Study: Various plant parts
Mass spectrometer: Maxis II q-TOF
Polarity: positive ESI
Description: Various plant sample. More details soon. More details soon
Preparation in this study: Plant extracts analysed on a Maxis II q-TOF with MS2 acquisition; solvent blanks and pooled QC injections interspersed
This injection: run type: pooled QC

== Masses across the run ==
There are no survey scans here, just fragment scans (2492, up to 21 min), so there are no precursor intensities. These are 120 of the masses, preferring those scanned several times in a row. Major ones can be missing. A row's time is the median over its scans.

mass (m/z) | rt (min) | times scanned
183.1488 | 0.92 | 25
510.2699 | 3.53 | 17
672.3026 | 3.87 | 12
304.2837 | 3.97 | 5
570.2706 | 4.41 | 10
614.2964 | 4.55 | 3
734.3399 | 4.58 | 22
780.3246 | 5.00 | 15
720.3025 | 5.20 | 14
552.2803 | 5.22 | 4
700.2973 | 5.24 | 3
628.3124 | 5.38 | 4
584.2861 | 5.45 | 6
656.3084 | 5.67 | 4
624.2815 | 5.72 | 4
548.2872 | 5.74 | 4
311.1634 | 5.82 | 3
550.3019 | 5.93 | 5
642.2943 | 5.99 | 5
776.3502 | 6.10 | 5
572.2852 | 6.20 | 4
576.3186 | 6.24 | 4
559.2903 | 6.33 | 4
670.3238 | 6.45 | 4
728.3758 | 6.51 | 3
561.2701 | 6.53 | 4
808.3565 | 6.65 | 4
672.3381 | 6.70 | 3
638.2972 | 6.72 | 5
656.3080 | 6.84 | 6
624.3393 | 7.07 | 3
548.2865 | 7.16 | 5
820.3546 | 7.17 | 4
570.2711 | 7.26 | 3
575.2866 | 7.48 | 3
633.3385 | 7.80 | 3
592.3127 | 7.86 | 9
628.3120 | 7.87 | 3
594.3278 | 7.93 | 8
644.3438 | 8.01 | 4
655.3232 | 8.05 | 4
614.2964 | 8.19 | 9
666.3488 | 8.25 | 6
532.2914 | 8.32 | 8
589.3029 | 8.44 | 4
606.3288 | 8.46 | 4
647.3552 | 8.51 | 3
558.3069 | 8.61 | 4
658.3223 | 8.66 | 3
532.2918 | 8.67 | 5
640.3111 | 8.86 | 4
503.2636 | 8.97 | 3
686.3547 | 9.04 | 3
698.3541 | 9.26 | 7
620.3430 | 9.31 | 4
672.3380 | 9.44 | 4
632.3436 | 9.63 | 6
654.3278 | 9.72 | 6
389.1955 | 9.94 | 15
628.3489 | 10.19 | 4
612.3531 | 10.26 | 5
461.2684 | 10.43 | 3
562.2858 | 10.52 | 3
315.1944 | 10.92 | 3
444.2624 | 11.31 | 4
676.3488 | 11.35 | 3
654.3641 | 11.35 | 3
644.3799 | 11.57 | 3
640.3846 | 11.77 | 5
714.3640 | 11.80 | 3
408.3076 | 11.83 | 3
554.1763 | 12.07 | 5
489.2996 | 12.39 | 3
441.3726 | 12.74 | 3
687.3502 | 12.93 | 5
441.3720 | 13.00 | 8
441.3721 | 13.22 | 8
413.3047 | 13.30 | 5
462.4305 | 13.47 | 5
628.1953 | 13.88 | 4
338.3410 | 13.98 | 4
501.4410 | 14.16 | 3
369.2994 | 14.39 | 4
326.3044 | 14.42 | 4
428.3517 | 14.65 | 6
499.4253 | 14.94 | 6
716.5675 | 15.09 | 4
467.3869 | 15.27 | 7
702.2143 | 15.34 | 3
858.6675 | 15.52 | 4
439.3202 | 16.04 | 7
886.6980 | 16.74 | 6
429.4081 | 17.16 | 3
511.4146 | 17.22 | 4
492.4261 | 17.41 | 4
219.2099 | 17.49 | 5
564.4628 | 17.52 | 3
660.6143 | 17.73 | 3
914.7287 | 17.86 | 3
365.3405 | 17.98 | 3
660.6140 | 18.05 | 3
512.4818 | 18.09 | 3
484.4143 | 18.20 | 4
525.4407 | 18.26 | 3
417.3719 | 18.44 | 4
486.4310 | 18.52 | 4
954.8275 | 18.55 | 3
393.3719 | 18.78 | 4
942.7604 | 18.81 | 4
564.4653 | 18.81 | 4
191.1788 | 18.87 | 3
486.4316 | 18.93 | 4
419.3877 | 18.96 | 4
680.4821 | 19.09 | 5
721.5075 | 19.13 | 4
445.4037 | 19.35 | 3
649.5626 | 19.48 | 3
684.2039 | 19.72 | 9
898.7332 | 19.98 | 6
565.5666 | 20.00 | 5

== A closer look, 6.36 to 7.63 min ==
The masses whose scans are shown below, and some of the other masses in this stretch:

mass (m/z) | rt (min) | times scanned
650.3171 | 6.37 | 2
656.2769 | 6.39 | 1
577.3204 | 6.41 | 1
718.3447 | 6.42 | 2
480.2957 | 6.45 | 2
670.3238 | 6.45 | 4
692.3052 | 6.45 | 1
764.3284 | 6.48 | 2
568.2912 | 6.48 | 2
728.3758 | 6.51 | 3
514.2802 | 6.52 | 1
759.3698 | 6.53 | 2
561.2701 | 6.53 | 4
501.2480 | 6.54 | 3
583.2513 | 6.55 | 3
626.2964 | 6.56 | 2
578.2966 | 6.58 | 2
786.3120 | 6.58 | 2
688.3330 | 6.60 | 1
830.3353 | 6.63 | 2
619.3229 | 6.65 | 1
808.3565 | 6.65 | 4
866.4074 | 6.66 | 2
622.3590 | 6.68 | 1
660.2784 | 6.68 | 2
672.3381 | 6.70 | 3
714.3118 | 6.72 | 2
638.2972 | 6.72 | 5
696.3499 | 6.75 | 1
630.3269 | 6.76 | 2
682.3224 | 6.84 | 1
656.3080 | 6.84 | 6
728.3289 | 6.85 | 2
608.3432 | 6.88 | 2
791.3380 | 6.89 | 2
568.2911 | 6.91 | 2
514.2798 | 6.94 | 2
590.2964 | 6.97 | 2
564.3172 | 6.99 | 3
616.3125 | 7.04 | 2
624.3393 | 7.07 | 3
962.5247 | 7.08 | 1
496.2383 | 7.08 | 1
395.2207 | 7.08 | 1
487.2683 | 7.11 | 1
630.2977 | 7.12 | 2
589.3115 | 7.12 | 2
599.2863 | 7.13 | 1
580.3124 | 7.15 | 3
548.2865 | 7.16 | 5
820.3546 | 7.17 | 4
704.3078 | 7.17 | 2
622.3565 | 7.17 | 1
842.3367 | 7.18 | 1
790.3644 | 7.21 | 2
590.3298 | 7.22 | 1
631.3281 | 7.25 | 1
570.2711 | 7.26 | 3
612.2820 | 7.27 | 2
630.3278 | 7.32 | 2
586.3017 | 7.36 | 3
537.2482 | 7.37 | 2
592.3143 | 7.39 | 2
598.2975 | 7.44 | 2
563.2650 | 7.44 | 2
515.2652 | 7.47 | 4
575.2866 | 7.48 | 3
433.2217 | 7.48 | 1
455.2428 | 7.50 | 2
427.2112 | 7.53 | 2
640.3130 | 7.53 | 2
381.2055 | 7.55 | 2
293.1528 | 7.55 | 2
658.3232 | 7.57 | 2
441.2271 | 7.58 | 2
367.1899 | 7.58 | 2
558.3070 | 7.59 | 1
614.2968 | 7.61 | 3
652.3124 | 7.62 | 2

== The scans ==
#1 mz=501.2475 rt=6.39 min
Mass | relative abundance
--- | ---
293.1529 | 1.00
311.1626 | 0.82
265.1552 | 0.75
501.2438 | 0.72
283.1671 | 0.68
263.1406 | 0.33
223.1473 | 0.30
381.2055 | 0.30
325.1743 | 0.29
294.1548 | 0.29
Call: Ion formula C28H37O8+; adduct and structure open. Confidence 0.91.

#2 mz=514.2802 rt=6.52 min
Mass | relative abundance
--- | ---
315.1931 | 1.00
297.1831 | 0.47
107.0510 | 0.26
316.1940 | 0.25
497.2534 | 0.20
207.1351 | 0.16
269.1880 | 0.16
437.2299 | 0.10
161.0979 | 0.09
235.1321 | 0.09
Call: Ion C29H40NO7+, likely [M+NH4]+ of C29H36O7; structure open. Confidence 0.99.

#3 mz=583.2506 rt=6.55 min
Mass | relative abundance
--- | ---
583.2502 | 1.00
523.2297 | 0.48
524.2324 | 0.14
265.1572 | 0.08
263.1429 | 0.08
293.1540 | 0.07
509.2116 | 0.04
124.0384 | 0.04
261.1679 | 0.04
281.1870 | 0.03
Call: Ion C30H40NaO10+, likely [M+Na]+ of C30H40O10; structure open. Confidence 0.95.

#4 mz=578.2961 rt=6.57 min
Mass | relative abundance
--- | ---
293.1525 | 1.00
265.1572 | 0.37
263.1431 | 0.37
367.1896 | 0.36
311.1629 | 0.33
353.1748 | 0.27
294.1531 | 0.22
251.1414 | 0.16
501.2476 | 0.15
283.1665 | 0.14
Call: Appears at about the same time as scan 3, and together they fit one molecule, C30H40O10, as [M+Na]+ there and [M+NH4]+ here. The ion is then C30H44NO10+.

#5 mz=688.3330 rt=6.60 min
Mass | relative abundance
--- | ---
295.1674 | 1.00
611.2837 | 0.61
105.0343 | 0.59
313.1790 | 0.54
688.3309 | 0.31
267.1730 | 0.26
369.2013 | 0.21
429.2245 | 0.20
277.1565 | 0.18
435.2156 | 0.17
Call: Ion C36H50NO12+, likely [M+NH4]+ of C36H46O12; structure open. Confidence 0.98. Likely class: Carboxylic acids and derivatives.

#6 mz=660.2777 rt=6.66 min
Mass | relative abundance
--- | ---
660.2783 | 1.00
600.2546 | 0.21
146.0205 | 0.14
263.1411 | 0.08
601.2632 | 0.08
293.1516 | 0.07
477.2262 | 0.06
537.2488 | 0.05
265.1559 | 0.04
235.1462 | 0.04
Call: Ion C35H43NNaO10+, likely [M+Na]+ of C35H43NO10; structure open. Confidence 0.90.
Candidates for C35H43NO10 [M+Na]+, with the chance of each: 10% C=C(C)C1C=CC(OC(=O)c2ccccn2)C23COC(C)(C(=O)C4(OC(C)=O)CC(C)C(OC(=O)CCC)C4C2OC(=O)CC)C13 | 9% C=C(C)C1C=CC(OC(=O)c2ccccn2)C23COC(C)(C(=O)C4(OC(C)=O)CC(C)C(OC(=O)CC)C4C2OC(=O)CCC)C13 | 81% other

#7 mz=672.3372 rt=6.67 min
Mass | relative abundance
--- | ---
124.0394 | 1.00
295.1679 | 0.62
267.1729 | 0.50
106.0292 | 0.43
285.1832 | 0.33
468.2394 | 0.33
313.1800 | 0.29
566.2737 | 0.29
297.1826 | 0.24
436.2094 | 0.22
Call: Ion C36H50NO11+, likely [M+H]+ of C36H49NO11; structure open. Confidence 0.93.

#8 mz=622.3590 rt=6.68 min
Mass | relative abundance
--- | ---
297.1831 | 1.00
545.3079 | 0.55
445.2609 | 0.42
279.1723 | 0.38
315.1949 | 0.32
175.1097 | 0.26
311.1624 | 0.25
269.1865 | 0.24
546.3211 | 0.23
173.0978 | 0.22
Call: Candidate ion formulas, none certain: C33H52NO10+ 0.32.

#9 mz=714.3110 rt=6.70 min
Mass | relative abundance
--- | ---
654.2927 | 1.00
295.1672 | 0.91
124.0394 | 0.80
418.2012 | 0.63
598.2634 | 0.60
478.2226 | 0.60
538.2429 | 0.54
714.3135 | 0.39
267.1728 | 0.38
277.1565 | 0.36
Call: Ion C37H48NO13+, likely [M+H]+ of C37H47NO13; structure open. Confidence 0.96.

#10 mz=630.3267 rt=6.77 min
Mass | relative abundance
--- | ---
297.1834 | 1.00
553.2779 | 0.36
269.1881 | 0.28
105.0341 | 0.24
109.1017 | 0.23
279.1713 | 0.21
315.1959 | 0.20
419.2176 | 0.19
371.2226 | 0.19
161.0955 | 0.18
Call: Ion C34H48NO10+, likely [M+NH4]+ of C34H44O10; structure open. Confidence 0.97.

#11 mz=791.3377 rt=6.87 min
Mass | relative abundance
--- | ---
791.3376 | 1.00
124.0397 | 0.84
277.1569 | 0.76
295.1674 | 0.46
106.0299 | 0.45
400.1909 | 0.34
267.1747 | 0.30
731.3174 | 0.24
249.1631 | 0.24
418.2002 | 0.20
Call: Ion C42H51N2O13+, likely [M+H]+ of C42H50N2O13; structure open. Confidence 0.91.

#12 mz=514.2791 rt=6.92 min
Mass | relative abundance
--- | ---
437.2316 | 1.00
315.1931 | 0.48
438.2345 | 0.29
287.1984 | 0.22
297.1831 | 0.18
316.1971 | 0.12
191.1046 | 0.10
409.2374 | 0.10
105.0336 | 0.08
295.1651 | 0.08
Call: Ion C29H40NO7+, likely [M+NH4]+ of C29H36O7; structure open. Confidence 0.96.

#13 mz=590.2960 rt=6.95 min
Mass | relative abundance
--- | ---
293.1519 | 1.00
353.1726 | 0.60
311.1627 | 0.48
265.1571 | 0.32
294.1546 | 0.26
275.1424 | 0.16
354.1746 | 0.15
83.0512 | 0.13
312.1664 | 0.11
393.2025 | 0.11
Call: Ion C31H44NO10+, likely [M+NH4]+ of C31H40O10; structure open. Confidence 0.93. Likely class: Prenol lipids.

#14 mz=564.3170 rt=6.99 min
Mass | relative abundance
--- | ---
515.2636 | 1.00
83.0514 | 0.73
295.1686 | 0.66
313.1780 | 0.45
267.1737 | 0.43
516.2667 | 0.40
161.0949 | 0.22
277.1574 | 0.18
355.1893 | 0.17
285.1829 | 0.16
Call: Ion C30H46NO9+, likely [M+NH4]+ of C30H42O9; structure open. Confidence 0.99. Likely class: Prenol lipids.
Candidates for C30H42O9 [M+NH4]+, with the chance of each: 12% CC=C(C)C(=O)OC1C(C)=CC23OC2(CC(C)C3OC(C)=O)C(=O)C(C)C(OC(C)=O)C2C(C1OC)C2(C)C | 5% CC=C(C)C(=O)OC1C(C)C(=O)C23CC(C)C(OC(C)=O)C2(C=C(C)C(OC(C)=O)C(OC)C2C1C2(C)C)O3 (in silico) | 83% other

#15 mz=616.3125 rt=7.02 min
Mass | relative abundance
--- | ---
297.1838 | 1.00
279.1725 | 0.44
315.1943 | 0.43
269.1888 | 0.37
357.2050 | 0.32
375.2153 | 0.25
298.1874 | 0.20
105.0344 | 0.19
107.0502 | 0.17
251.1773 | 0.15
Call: Ion C33H46NO10+, likely [M+NH4]+ of C33H42O10; structure open. Confidence 0.91.

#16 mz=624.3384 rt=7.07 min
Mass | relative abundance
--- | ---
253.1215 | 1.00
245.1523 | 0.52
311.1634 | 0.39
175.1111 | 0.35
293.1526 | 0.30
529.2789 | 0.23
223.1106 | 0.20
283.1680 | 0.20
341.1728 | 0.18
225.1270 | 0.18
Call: Ion C32H50NO11+, likely [M+NH4]+ of C32H46O11; structure open. Confidence 0.91.

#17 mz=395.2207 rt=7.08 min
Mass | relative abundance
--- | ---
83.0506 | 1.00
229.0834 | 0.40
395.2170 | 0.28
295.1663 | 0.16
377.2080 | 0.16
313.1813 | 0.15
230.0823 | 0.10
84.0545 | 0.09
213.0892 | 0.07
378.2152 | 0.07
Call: Ion formula C25H31O4+; adduct and structure open. Confidence 1.00.

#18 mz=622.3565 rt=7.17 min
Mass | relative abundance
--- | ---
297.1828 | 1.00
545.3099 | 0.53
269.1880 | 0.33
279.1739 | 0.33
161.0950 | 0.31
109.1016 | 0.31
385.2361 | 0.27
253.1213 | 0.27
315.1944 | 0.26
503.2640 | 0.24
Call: Ion C33H52NO10+, likely [M+NH4]+ of C33H48O10; structure open. Confidence 0.96.

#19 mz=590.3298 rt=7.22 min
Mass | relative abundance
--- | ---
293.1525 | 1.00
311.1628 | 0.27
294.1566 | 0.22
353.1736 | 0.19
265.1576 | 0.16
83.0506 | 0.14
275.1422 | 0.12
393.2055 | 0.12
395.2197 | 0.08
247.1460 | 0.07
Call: Ion C32H48NO9+, likely [M+NH4]+ of C32H44O9; structure open. Confidence 0.94. Likely class: Prenol lipids.

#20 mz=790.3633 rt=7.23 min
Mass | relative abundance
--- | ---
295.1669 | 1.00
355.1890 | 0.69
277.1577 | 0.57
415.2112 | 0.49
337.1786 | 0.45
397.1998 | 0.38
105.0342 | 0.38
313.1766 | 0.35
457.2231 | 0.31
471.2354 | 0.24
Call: Ion C40H56NO15+, likely [M+NH4]+ of C40H52O15; structure open. Confidence 0.97.

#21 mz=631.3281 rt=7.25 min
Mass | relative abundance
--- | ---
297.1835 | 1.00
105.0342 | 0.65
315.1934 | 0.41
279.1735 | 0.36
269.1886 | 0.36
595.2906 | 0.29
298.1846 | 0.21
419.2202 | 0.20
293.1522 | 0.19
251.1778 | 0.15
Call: Ion formula probably C33H47N2O10+. Another ion of the same compound would help confirm this. Confidence 0.54.

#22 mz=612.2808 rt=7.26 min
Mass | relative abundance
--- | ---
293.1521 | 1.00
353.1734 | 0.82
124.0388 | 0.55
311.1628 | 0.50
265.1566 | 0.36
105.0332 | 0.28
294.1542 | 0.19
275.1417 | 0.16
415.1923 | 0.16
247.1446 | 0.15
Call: Ion formula C33H42NO10+; adduct and structure open. Confidence 1.00.

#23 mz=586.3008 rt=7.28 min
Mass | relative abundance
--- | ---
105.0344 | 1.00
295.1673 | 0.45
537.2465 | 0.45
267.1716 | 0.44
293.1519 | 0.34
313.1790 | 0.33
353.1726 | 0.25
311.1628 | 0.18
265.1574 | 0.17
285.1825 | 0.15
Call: Ion C32H44NO9+, likely [M+NH4]+ of C32H40O9; structure open. Confidence 0.98.

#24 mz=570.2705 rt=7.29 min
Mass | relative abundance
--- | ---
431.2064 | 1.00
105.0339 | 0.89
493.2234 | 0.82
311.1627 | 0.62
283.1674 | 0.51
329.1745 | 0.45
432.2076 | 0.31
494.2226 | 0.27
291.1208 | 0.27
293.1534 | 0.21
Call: Ion C31H40NO9+, likely [M+NH4]+ of C31H36O9; structure open. Confidence 0.95.

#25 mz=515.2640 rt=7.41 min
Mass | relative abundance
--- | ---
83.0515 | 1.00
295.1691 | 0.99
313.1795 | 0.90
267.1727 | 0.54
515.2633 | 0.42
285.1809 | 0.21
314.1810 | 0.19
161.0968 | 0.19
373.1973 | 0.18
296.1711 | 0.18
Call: Ion formula probably C29H39O8+. Confidence 0.80. Likely class: Prenol lipids.

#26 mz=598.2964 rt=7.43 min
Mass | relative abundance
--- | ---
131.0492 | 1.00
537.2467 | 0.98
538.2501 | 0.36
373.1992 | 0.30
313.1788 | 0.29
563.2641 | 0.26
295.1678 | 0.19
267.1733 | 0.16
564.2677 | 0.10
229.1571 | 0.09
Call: Ion C33H44NO9+, likely [M+NH4]+ of C33H40O9; structure open. Confidence 0.96.

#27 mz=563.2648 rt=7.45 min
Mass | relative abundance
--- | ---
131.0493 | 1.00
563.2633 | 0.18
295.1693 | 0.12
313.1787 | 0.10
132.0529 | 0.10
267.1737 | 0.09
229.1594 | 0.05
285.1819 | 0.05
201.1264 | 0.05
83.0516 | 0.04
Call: Ion formula C33H39O8+; adduct and structure open. Confidence 0.94.

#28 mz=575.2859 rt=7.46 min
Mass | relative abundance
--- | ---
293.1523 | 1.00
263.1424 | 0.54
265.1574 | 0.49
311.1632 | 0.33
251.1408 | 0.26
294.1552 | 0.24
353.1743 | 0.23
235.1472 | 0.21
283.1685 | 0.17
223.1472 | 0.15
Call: Ion formula probably C31H43O10+. Another ion of the same compound would help confirm this. Confidence 0.61.

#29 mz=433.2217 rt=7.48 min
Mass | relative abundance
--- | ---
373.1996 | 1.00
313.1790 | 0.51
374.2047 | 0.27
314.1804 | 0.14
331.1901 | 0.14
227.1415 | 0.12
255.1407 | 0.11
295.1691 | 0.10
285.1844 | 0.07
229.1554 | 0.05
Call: Ion C24H33O7+, likely [M+H]+ of C24H32O7; structure open. Confidence 0.95.

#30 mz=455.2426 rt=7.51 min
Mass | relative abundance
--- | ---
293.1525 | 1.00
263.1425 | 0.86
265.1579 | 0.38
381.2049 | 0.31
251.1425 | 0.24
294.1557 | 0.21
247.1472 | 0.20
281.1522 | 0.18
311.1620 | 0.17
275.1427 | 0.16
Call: Candidate ion formulas, none certain: C20H40O9P+ 0.24.

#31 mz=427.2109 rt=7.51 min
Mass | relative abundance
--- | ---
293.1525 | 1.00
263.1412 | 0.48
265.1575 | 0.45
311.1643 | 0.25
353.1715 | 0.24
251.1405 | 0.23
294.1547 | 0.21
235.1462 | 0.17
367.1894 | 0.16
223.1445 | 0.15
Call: Ion formula C25H31O6+; adduct and structure open. Confidence 0.97.

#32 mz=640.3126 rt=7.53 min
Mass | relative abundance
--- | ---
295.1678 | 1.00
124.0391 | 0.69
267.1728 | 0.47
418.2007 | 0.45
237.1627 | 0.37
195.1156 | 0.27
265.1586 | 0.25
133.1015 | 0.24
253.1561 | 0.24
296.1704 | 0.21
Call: Ion C35H46NO10+, likely [M+H]+ of C35H45NO10; structure open. Confidence 0.96. Likely class: Carboxylic acids and derivatives.

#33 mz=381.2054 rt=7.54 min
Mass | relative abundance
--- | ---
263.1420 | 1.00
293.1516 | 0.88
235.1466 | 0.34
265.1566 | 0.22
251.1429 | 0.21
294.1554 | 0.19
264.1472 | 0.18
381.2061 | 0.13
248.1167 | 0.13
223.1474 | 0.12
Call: Ion formula C24H29O4+; adduct and structure open. Confidence 0.97.

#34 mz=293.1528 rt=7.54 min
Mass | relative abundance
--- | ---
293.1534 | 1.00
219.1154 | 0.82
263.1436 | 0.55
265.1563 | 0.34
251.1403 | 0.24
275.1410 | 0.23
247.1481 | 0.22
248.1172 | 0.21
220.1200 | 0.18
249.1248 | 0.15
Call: Ion formula probably C20H21O2+. This scan alone may not settle the call. Confidence 0.89.

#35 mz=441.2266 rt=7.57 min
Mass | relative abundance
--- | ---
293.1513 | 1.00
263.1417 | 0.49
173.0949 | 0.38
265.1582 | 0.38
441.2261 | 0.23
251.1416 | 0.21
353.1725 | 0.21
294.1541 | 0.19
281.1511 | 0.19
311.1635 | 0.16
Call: Ion formula C26H33O6+; adduct and structure open. Confidence 0.97.

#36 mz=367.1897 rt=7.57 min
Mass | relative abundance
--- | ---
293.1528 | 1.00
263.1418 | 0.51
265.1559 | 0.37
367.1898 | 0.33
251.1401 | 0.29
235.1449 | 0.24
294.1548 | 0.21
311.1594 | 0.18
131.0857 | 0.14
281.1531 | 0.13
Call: Ion formula C23H27O4+; adduct and structure open. Confidence 0.96.

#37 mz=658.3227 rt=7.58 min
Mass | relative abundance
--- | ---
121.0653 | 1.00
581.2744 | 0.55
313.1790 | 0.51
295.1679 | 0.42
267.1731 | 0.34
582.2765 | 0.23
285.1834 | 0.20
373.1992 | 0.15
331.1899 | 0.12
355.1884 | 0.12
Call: Ion C35H48NO11+, likely [M+NH4]+ of C35H44O11; structure open. Confidence 0.95.

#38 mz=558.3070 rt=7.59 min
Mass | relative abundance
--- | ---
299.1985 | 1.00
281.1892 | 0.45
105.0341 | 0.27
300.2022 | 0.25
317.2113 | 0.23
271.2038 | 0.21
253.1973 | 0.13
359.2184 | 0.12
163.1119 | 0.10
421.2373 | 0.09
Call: Ion C31H44NO8+, likely [M+NH4]+ of C31H40O8; structure open. Confidence 0.88.

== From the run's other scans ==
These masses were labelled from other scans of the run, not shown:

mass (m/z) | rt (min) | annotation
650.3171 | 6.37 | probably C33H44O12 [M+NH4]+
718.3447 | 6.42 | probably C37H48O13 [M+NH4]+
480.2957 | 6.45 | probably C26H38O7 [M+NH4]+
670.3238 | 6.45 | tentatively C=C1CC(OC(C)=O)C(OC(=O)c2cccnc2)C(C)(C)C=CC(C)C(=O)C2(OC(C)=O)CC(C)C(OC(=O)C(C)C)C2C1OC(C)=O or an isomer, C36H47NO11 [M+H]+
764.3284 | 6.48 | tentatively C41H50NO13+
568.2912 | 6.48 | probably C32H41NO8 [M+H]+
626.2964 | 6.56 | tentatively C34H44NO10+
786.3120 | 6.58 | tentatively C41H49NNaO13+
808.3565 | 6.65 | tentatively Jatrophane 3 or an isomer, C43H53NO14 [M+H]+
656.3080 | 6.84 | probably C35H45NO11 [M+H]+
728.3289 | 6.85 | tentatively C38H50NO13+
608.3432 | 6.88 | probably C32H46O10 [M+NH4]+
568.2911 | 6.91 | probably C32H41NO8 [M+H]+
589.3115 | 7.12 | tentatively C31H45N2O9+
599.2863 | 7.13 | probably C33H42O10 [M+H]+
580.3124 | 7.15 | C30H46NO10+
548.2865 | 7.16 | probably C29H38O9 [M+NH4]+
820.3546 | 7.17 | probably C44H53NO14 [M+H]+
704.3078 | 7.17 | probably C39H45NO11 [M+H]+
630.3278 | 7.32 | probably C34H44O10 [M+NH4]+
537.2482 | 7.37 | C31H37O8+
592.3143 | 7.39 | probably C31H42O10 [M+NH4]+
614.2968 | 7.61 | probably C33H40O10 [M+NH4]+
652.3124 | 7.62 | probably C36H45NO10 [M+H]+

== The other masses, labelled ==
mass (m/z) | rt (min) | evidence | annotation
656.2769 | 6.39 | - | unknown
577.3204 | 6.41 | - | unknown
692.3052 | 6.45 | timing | probably [M+Na]+ of the molecule that gives 670.3238 (C36H47NO11)
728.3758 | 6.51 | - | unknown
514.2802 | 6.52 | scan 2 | probably C29H36O7 [M+NH4]+
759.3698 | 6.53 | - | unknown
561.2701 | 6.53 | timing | probably [M+H]+ of the molecule that gives 578.2966 (C30H40O10)
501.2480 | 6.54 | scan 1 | C28H37O8+
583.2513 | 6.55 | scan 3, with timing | probably [M+Na]+ of the molecule that gives 578.2966 (C30H40O10)
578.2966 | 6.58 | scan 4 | probably C30H40O10 [M+NH4]+
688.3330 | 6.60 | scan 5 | probably C36H46O12 [M+NH4]+
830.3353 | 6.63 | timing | probably [M+Na]+ of the molecule that gives 808.3565 (tentatively Jatrophane 3 or an isomer)
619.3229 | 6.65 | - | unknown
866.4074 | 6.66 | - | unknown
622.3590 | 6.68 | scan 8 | unknown
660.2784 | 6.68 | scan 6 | probably C35H43NO10 [M+Na]+
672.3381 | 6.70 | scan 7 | probably C36H49NO11 [M+H]+
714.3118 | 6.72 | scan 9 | probably C37H47NO13 [M+H]+
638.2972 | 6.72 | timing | probably [M+H]+ of the molecule that gives 660.2784 (C35H43NO10)
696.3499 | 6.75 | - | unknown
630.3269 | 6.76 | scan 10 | probably C34H44O10 [M+NH4]+
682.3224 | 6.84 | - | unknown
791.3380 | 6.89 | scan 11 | probably C42H50N2O13 [M+H]+
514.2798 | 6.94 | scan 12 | probably C29H36O7 [M+NH4]+
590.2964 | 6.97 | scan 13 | probably C31H40O10 [M+NH4]+
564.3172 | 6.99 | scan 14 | probably C30H42O9 [M+NH4]+
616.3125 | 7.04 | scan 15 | probably C33H42O10 [M+NH4]+
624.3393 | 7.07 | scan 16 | probably C32H46O11 [M+NH4]+
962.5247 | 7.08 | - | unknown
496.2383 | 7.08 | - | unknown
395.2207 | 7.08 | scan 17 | C25H31O4+
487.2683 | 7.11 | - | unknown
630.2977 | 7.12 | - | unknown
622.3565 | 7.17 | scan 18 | probably C33H48O10 [M+NH4]+
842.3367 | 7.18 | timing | probably [M+Na]+ of the molecule that gives 820.3546 (C44H53NO14)
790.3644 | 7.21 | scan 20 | probably C40H52O15 [M+NH4]+
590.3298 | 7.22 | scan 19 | probably C32H44O9 [M+NH4]+
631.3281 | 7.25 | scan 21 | tentatively C33H47N2O10+
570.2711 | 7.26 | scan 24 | probably C31H36O9 [M+NH4]+
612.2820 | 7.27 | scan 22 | C33H42NO10+
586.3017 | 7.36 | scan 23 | probably C32H40O9 [M+NH4]+
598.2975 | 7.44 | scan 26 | probably C33H40O9 [M+NH4]+
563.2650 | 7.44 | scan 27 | C33H39O8+
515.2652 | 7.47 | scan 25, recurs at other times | tentatively C29H39O8+ (perhaps background, or a peak's tail)
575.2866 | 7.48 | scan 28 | tentatively C31H43O10+
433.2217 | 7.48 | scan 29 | probably C24H32O7 [M+H]+
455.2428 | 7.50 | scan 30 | unknown
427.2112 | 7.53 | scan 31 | C25H31O6+
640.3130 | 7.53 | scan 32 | probably C35H45NO10 [M+H]+
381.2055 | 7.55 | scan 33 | C24H29O4+
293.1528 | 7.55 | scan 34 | tentatively C20H21O2+
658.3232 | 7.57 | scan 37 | probably C35H44O11 [M+NH4]+
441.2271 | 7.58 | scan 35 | C26H33O6+
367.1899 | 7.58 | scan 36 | C23H27O4+
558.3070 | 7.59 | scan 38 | probably C31H40O8 [M+NH4]+

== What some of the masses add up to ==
- At 6.45 min, 2 masses probably come from one molecule, tentatively C=C1CC(OC(C)=O)C(OC(=O)c2cccnc2)C(C)(C)C=CC(C)C(=O)C2(OC(C)=O)CC(C)C(OC(=O)C(C)C)C2C1OC(C)=O or an isomer (C36H47NO11): 670.3238 [M+H]+ and 692.3052 [M+Na]+.
- At 6.58 min, 3 masses probably come from one molecule, C30H40O10: 578.2966 [M+NH4]+, 561.2701 [M+H]+ and 583.2513 [M+Na]+.
- At 6.65 min, 2 masses probably come from one molecule, tentatively Jatrophane 3 or an isomer (C43H53NO14): 808.3565 [M+H]+ and 830.3353 [M+Na]+.
- At 6.68 min, 2 masses probably come from one molecule, C35H43NO10: 660.2784 [M+Na]+ and 638.2972 [M+H]+.
- At 7.17 min, 2 masses probably come from one molecule, C44H53NO14: 820.3546 [M+H]+ and 842.3367 [M+Na]+.